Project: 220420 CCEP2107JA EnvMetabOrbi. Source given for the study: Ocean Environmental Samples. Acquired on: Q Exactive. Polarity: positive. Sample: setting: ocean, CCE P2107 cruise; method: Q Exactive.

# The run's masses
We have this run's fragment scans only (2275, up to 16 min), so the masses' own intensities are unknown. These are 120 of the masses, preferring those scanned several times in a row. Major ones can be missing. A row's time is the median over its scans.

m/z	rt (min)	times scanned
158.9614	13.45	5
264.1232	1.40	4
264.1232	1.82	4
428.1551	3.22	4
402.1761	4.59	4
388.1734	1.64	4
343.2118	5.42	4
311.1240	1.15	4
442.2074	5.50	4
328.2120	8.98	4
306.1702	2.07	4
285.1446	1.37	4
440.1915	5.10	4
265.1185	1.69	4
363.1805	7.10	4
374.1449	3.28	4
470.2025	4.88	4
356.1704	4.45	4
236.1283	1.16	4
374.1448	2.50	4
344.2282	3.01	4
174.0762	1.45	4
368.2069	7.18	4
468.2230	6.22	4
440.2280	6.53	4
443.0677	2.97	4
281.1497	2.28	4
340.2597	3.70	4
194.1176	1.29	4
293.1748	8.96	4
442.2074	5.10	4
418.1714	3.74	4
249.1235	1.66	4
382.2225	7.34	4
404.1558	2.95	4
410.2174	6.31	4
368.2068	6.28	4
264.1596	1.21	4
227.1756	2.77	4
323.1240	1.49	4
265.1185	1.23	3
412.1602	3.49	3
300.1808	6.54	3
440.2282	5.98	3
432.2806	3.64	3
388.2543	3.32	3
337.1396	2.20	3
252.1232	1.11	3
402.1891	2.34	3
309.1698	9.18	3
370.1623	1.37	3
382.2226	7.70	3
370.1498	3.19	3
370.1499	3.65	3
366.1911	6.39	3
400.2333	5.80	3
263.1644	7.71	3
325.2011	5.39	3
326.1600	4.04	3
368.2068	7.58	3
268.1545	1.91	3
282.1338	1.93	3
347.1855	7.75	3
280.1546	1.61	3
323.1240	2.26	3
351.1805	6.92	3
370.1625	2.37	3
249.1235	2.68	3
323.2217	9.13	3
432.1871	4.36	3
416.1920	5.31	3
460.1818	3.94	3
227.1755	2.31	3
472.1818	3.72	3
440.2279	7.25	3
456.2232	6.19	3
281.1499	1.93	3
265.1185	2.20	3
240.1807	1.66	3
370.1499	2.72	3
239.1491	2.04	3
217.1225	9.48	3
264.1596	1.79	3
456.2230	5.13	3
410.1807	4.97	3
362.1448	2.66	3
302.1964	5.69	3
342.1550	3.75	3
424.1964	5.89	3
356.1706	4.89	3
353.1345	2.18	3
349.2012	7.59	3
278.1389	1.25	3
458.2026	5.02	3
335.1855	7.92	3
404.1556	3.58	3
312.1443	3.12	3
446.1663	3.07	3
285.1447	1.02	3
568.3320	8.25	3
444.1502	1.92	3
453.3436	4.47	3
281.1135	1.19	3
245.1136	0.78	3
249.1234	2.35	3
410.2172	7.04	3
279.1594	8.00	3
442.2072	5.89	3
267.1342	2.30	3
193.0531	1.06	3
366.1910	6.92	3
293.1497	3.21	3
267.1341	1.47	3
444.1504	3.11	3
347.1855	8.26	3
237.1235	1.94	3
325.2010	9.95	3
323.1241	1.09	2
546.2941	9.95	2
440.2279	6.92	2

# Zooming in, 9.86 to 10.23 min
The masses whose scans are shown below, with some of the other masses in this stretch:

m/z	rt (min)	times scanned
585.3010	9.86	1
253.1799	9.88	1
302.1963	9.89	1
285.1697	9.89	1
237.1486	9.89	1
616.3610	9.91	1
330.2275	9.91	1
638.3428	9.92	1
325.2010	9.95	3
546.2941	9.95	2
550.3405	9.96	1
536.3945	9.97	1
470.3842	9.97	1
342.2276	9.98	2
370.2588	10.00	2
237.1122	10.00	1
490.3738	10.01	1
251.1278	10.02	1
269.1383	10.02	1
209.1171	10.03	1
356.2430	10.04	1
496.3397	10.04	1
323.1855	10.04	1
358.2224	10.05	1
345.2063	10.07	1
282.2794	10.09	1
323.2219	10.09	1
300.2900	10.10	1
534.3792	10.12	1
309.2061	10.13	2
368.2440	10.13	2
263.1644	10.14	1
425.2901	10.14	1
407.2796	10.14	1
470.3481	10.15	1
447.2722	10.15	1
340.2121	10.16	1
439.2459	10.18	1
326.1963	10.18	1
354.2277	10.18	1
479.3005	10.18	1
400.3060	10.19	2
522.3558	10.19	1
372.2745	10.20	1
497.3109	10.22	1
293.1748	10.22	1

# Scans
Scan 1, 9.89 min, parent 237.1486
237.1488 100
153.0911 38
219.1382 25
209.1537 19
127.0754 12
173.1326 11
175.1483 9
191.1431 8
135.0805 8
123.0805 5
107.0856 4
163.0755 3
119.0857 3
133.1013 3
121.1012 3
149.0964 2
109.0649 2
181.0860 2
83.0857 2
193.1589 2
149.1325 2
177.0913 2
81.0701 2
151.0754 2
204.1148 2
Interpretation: C14H21O3+; most likely C14H20O3 as [M+H]+. No structure assigned. (p = 0.70).
Assigned peaks:
81.0701: C6H9+
83.0857: C6H11+
107.0856: C8H11+
109.0649: C7H9O+
119.0857: C9H11+
121.1012: C9H13+
123.0805: C8H11O+
127.0754: C7H11O2+
133.1013: C10H13+
135.0805: C9H11O+
149.0964: C10H13O+ loss of C4H8O2
149.1325: C11H17+ loss of C3H4O3
151.0754: C9H11O2+ loss of C5H10O
153.0911: C9H13O2+ loss of C5H8O
163.0755: C10H11O2+ loss of C4H10O
173.1326: C13H17+ loss of CH2O2 + H2O
175.1483: C13H19+ loss of CH2O3
177.0913: C11H13O2+ loss of C3H8O
181.0860: C10H13O3+ loss of C4H8
191.1431: C13H19O+ loss of CH2O2
193.1589: C13H21O+ loss of CO2
209.1537: C13H21O2+ loss of CO
219.1382: C14H19O2+ loss of H2O
237.1488: C14H21O3+ (precursor)

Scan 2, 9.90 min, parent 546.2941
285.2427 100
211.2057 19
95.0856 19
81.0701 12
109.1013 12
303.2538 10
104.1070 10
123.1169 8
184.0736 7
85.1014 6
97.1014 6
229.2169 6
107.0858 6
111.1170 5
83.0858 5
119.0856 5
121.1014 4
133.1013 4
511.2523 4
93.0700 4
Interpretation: Tentatively the lipid SQMG 14:0 (C23H44O11S, [M+NH4]+). (p = 0.53).
Assigned peaks:
81.0701: C6H9+
83.0858: C6H11+
85.1014: C6H13+
93.0700: C7H9+
95.0856: C7H11+
97.1014: C7H13+
107.0858: C8H11+
109.1013: C8H13+
111.1170: C8H15+
119.0856: C9H11+
121.1014: C9H13+
123.1169: C9H15+
133.1013: C10H13+
211.2057: C14H27O+
229.2169: C14H29O2+
285.2427: C17H33O3+
303.2538: C17H35O4+

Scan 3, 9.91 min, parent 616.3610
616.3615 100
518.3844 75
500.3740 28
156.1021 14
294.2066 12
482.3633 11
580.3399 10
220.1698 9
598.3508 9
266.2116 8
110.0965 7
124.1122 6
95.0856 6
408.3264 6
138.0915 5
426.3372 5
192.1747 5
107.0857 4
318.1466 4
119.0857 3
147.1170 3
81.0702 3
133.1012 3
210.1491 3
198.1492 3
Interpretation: Losses from the precursor: H2O to 598.3508, 2 H2O to 580.3399, H3PO4 to 518.3844. Fragments with one fitting formula: 156.1021 C8H14NO2+, 138.0915 C8H12NO+, 124.1122 C8H14N+, 110.0965 C7H12N+, 107.0857 C8H11+, 95.0856 C7H11+. Formula candidates: C33H55KNO7+, score 0.31. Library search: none.

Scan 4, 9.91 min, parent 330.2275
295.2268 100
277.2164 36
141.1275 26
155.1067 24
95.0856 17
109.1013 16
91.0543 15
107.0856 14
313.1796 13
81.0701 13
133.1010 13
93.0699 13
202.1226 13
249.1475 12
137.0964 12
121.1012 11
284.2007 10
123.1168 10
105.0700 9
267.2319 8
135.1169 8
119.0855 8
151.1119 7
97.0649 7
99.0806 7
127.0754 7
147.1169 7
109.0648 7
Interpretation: C17H32NO5+; most likely C17H28O5 as [M+NH4]+. No structure assigned.

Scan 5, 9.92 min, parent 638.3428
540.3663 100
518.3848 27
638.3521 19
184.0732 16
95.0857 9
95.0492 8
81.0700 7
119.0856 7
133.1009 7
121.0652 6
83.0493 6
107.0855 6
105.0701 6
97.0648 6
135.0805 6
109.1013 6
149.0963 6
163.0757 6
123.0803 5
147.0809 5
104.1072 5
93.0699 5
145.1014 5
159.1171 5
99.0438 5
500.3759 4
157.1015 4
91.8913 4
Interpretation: Losses from the precursor: H3PO4 to 540.3663. Fragments with one fitting formula: 149.0963 C10H13O+, 135.0805 C9H11O+, 133.1009 C10H13+, 123.0803 C8H11O+, 121.0652 C8H9O+, 119.0856 C9H11+, 109.1013 C8H13+, 107.0855 C8H11+, 105.0701 C8H9+, 104.1072 C5H14NO+, 97.0648 C6H9O+, 95.0857 C7H11+, 95.0492 C6H7O+, 83.0493 C5H7O+, 81.0700 C6H9+. No formula scored well. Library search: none.

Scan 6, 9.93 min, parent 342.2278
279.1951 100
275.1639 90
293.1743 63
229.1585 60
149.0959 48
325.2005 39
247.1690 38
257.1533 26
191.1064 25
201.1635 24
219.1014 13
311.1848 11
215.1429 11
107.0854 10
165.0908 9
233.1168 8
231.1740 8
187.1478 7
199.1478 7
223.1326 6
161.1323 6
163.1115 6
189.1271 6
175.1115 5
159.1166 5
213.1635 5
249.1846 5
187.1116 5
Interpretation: Ion formula C18H32NO5+; adduct and structure open. (p = 1.00).
Assigned peaks:
107.0854: C8H11+
149.0959: C10H13O+
159.1166: C12H15+
161.1323: C12H17+
163.1115: C11H15O+
165.0908: C10H13O2+
175.1115: C12H15O+
187.1116: C13H15O+
187.1478: C14H19+
199.1478: C15H19+
201.1635: C15H21+
213.1635: C16H21+
215.1429: C15H19O+
223.1326: C13H19O3+
229.1585: C16H21O+
231.1740: C16H23O+
247.1690: C16H23O2+
249.1846: C16H25O2+ loss of C2H7NO3
257.1533: C17H21O2+
275.1639: C17H23O3+
279.1951: C17H27O3+ loss of CH5NO2
293.1743: C17H25O4+
311.1848: C17H27O5+ loss of CH5N
325.2005: C18H29O5+ loss of NH3

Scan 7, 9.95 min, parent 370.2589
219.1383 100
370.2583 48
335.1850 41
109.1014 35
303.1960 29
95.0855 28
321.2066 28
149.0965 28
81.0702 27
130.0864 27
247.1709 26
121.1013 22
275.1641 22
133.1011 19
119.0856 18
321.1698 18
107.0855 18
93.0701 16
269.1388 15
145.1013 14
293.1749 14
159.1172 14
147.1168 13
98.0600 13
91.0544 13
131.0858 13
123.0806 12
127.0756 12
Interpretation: Ion formula C20H36NO5+; adduct and structure open. This scan alone may not settle the call. (p = 0.97).
Assigned peaks:
81.0702: C6H9+
91.0544: C7H7+
93.0701: C7H9+
95.0855: C7H11+
107.0855: C8H11+
109.1014: C8H13+
119.0856: C9H11+
121.1013: C9H13+
123.0806: C8H11O+
127.0756: C7H11O2+
131.0858: C10H11+
133.1011: C10H13+
145.1013: C11H13+
147.1168: C11H15+
149.0965: C10H13O+
159.1172: C12H15+
269.1388: C14H21O5+
275.1641: C17H23O3+
293.1749: C17H25O4+
303.1960: C19H27O3+
321.2066: C19H29O4+
370.2583: C20H36NO5+ (precursor)

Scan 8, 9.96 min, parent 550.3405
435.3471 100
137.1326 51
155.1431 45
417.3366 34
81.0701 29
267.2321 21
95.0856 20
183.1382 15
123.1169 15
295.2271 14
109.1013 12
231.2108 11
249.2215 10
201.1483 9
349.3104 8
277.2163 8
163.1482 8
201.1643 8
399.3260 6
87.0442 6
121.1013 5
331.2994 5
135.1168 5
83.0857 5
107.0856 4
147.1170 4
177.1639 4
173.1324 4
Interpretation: C27H52NO8S+; most likely C27H48O8S as [M+NH4]+. No structure assigned. (p = 0.89).
Assigned peaks:
81.0701: C6H9+
83.0857: C6H11+
87.0442: C4H7O2+
95.0856: C7H11+
107.0856: C8H11+
109.1013: C8H13+
121.1013: C9H13+
123.1169: C9H15+
135.1168: C10H15+
137.1326: C10H17+
147.1170: C11H15+
155.1431: C10H19O+
163.1482: C12H19+
173.1324: C13H17+
177.1639: C13H21+
183.1382: C11H19O2+
201.1483: C11H21O3+
201.1643: C15H21+
231.2108: C17H27+
249.2215: C17H29O+
267.2321: C17H31O2+
277.2163: C18H29O2+
295.2271: C18H31O3+
331.2994: C23H39O+
349.3104: C23H41O2+

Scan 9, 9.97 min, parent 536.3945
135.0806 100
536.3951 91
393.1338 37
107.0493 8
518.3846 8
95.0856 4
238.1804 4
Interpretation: Best ion formula, uncertain: C31H54NO6+. (p = 0.88).
Assigned peaks:
95.0856: C7H11+
107.0493: C7H7O+
135.0806: C9H11O+
238.1804: C14H24NO2+
518.3846: C31H52NO5+ loss of H2O
536.3951: C31H54NO6+ (precursor)

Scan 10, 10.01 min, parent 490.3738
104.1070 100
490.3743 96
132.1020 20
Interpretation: [M+H]+ of C26H51NO7; probably LDGCC 16:0, CCCCCCCCCCCCCCCC(=O)OCC(O)COC(OCC[N+](C)(C)C)C(=O)[O-] or a near isomer. (p = 0.84).
Assigned peaks:
104.1070: C5H14NO+
132.1020: C6H14NO2+
490.3743: C26H52NO7+ (precursor)

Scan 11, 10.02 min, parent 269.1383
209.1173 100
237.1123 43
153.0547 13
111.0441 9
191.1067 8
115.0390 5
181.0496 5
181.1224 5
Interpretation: Ion formula C14H21O5+; adduct and structure open. (p = 1.00).
Assigned peaks:
111.0441: C6H7O2+
115.0390: C5H7O3+
153.0547: C8H9O3+
181.0496: C9H9O4+ loss of C5H12O
181.1224: C11H17O2+ loss of C3H4O3
191.1067: C12H15O2+ loss of C2H6O3
209.1173: C12H17O3+ loss of C2H4O2
237.1123: C13H17O4+ loss of CH4O

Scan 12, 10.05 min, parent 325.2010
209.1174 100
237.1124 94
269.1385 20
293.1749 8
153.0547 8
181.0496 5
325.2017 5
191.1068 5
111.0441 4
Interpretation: Best ion formula, uncertain: C18H29O5+. (p = 0.84).
Assigned peaks:
111.0441: C6H7O2+
153.0547: C8H9O3+
181.0496: C9H9O4+
191.1068: C12H15O2+
209.1174: C12H17O3+
237.1124: C13H17O4+ loss of C5H12O
269.1385: C14H21O5+ loss of C4H8
293.1749: C17H25O4+ loss of CH4O
325.2017: C18H29O5+ (precursor)

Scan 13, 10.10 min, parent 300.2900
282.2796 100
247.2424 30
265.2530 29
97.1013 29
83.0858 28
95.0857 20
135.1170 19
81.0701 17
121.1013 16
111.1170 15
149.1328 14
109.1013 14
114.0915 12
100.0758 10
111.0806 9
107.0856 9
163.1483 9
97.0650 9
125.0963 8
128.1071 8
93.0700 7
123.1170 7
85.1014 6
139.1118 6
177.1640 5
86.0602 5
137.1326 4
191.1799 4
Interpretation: Ion formula C18H38NO2+; adduct and structure open. (p = 1.00).
Assigned peaks:
81.0701: C6H9+
83.0858: C6H11+
85.1014: C6H13+
86.0602: C4H8NO+
93.0700: C7H9+
95.0857: C7H11+
97.0650: C6H9O+
97.1013: C7H13+
100.0758: C5H10NO+
107.0856: C8H11+
109.1013: C8H13+
111.0806: C7H11O+
111.1170: C8H15+
114.0915: C6H12NO+
121.1013: C9H13+
123.1170: C9H15+
125.0963: C8H13O+
128.1071: C7H14NO+
135.1170: C10H15+
137.1326: C10H17+
139.1118: C9H15O+
149.1328: C11H17+
163.1483: C12H19+
247.2424: C18H31+ loss of 2 H2O + NH3
265.2530: C18H33O+ loss of H2O + NH3
282.2796: C18H36NO+ loss of H2O

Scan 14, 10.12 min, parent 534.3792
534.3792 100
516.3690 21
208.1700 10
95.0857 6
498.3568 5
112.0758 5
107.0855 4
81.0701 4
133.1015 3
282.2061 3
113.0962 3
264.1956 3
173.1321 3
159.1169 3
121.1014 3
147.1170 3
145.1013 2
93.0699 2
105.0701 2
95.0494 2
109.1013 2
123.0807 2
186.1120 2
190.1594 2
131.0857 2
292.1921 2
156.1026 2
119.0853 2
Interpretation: Ion formula C31H52NO6+; adduct and structure open. (p = 0.97).
Assigned peaks:
81.0701: C6H9+
93.0699: C7H9+
95.0494: C6H7O+
95.0857: C7H11+
105.0701: C8H9+
107.0855: C8H11+
109.1013: C8H13+
112.0758: C6H10NO+
113.0962: C7H13O+
119.0853: C9H11+
121.1014: C9H13+
123.0807: C8H11O+
131.0857: C10H11+
133.1015: C10H13+
145.1013: C11H13+
147.1170: C11H15+
156.1026: C8H14NO2+
159.1169: C12H15+
173.1321: C13H17+
186.1120: C9H16NO3+
190.1594: C13H20N+
208.1700: C13H22NO+
264.1956: C16H26NO2+
282.2061: C16H28NO3+
498.3568: C31H48NO4+ loss of 2 H2O
516.3690: C31H50NO5+ loss of H2O
534.3792: C31H52NO6+ (precursor)

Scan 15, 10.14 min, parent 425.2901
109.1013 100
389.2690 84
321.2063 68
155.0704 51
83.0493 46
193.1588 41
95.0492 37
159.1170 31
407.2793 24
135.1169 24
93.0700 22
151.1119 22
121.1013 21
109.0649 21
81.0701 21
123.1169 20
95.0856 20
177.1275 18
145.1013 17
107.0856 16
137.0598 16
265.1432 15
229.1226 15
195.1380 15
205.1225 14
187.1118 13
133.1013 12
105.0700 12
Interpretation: Ion formula C24H41O6+; adduct and structure open. (p = 1.00).
Assigned peaks:
81.0701: C6H9+
83.0493: C5H7O+
93.0700: C7H9+
95.0492: C6H7O+
95.0856: C7H11+
105.0700: C8H9+
107.0856: C8H11+
109.0649: C7H9O+
109.1013: C8H13+
121.1013: C9H13+
123.1169: C9H15+
133.1013: C10H13+
135.1169: C10H15+
137.0598: C8H9O2+
145.1013: C11H13+
151.1119: C10H15O+
155.0704: C8H11O3+
159.1170: C12H15+
177.1275: C12H17O+
187.1118: C13H15O+
193.1588: C13H21O+
195.1380: C12H19O2+
205.1225: C13H17O2+
229.1226: C15H17O2+
265.1432: C15H21O4+
321.2063: C19H29O4+
389.2690: C24H37O4+ loss of 2 H2O
407.2793: C24H39O5+ loss of H2O

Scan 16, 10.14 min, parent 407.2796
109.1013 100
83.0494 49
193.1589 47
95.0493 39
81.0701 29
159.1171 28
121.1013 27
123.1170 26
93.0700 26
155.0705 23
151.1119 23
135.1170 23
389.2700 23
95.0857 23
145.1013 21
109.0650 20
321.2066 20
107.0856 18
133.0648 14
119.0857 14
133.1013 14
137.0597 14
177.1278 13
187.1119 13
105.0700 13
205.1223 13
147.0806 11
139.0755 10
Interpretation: Ion formula C24H39O5+; adduct and structure open. (p = 1.00).
Assigned peaks:
81.0701: C6H9+
83.0494: C5H7O+
93.0700: C7H9+
95.0493: C6H7O+
95.0857: C7H11+
105.0700: C8H9+
107.0856: C8H11+
109.0650: C7H9O+
109.1013: C8H13+
119.0857: C9H11+
121.1013: C9H13+
123.1170: C9H15+
133.0648: C9H9O+
133.1013: C10H13+
135.1170: C10H15+
137.0597: C8H9O2+
139.0755: C8H11O2+
145.1013: C11H13+
147.0806: C10H11O+
151.1119: C10H15O+
155.0705: C8H11O3+
159.1171: C12H15+
177.1278: C12H17O+
187.1119: C13H15O+
193.1589: C13H21O+
205.1223: C13H17O2+
321.2066: C19H29O4+ loss of C5H10O
389.2700: C24H37O4+ loss of H2O

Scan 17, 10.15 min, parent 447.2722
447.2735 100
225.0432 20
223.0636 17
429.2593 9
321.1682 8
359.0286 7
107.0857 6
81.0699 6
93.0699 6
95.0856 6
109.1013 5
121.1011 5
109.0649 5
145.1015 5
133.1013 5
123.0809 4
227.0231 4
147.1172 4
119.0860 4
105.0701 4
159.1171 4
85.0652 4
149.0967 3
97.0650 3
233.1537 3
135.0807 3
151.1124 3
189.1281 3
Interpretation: Ion formula C24H40NaO6+; adduct and structure open. Another ion of the same compound would help confirm this. (p = 0.98).
Assigned peaks:
81.0699: C6H9+
85.0652: C5H9O+
93.0699: C7H9+
95.0856: C7H11+
97.0650: C6H9O+
105.0701: C8H9+
107.0857: C8H11+
109.0649: C7H9O+
109.1013: C8H13+
119.0860: C9H11+
121.1011: C9H13+
123.0809: C8H11O+
133.1013: C10H13+
135.0807: C9H11O+
145.1015: C11H13+
147.1172: C11H15+
149.0967: C10H13O+
151.1124: C10H15O+
159.1171: C12H15+
189.1281: C13H17O+
233.1537: C15H21O2+
321.1682: C16H26NaO5+
447.2735: C24H40NaO6+ (precursor)

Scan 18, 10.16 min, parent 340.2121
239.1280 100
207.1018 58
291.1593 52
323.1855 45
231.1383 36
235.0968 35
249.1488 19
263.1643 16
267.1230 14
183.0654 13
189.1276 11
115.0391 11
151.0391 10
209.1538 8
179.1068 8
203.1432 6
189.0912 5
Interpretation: C18H30NO5+; most likely C18H26O5 as [M+NH4]+. No structure assigned. (p = 0.99).
Assigned peaks:
115.0391: C5H7O3+
151.0391: C8H7O3+
179.1068: C11H15O2+
183.0654: C9H11O4+
189.1276: C13H17O+
203.1432: C14H19O+
207.1018: C12H15O3+
209.1538: C13H21O2+
231.1383: C15H19O2+
239.1280: C13H19O4+
249.1488: C15H21O3+ loss of C3H9NO2
263.1643: C16H23O3+ loss of C2H7NO2
267.1230: C14H19O5+ loss of C4H11N
291.1593: C17H23O4+
323.1855: C18H27O5+ loss of NH3

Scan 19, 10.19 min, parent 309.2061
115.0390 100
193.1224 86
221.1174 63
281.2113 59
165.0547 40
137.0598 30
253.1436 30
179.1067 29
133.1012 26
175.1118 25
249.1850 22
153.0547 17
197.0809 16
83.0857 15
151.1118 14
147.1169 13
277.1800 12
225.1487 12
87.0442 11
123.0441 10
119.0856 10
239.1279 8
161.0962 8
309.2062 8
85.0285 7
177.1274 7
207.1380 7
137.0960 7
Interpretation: Ion formula C18H29O4+; adduct and structure open. (p = 1.00).
Assigned peaks:
83.0857: C6H11+
85.0285: C4H5O2+
87.0442: C4H7O2+
115.0390: C5H7O3+
119.0856: C9H11+
123.0441: C7H7O2+
133.1012: C10H13+
137.0598: C8H9O2+
137.0960: C9H13O+
147.1169: C11H15+
151.1118: C10H15O+
153.0547: C8H9O3+
161.0962: C11H13O+
165.0547: C9H9O3+
175.1118: C12H15O+
177.1274: C12H17O+
179.1067: C11H15O2+
193.1224: C12H17O2+
197.0809: C10H13O4+
207.1380: C13H19O2+
221.1174: C13H17O3+ loss of C5H12O
225.1487: C13H21O3+ loss of C5H8O
239.1279: C13H19O4+ loss of C5H10
249.1850: C16H25O2+ loss of C2H4O2
253.1436: C14H21O4+ loss of C4H8
277.1800: C17H25O3+ loss of CH4O
281.2113: C17H29O3+ loss of CO
309.2062: C18H29O4+ (precursor)

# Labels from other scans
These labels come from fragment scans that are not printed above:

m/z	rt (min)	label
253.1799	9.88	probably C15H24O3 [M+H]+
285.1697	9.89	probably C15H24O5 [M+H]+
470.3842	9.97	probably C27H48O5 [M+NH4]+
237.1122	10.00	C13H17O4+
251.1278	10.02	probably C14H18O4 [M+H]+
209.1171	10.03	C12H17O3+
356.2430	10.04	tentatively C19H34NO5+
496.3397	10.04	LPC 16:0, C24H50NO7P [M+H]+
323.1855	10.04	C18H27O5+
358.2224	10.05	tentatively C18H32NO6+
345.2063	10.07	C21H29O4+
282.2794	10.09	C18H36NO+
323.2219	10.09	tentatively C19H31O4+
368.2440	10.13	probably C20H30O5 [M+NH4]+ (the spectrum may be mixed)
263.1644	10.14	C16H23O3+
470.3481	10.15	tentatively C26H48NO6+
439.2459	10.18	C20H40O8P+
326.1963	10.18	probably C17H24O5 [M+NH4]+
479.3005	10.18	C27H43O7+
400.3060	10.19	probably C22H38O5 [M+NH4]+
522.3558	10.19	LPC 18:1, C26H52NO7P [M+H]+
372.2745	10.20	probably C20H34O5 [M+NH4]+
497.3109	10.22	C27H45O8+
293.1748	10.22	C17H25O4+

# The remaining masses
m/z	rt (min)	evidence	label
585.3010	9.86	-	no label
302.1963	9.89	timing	probably [M+NH4]+ of the molecule that gives 285.1697 (C15H24O5)
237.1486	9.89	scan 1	probably C14H20O3 [M+H]+
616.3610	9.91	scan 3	no label
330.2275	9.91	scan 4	probably C17H28O5 [M+NH4]+
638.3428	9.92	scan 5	no label
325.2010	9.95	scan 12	tentatively C18H29O5+
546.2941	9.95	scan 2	tentatively SQMG 14:0, C23H44O11S [M+NH4]+
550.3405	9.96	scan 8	probably C27H48O8S [M+NH4]+
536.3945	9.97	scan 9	tentatively C31H54NO6+
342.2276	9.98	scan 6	C18H32NO5+
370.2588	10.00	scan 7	probably C20H36NO5+
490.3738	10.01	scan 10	likely LDGCC 16:0 or an isomer, C26H51NO7 [M+H]+
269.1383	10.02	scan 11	C14H21O5+
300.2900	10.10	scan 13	C18H38NO2+
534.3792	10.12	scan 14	C31H52NO6+
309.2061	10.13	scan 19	C18H29O4+
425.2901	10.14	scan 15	C24H41O6+
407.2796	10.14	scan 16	C24H39O5+
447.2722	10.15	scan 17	probably C24H40NaO6+
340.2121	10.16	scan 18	probably C18H26O5 [M+NH4]+
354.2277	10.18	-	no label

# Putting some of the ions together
- At 9.89 min, 2 masses probably come from one molecule, C15H24O5: 285.1697 [M+H]+ and 302.1963 [M+NH4]+.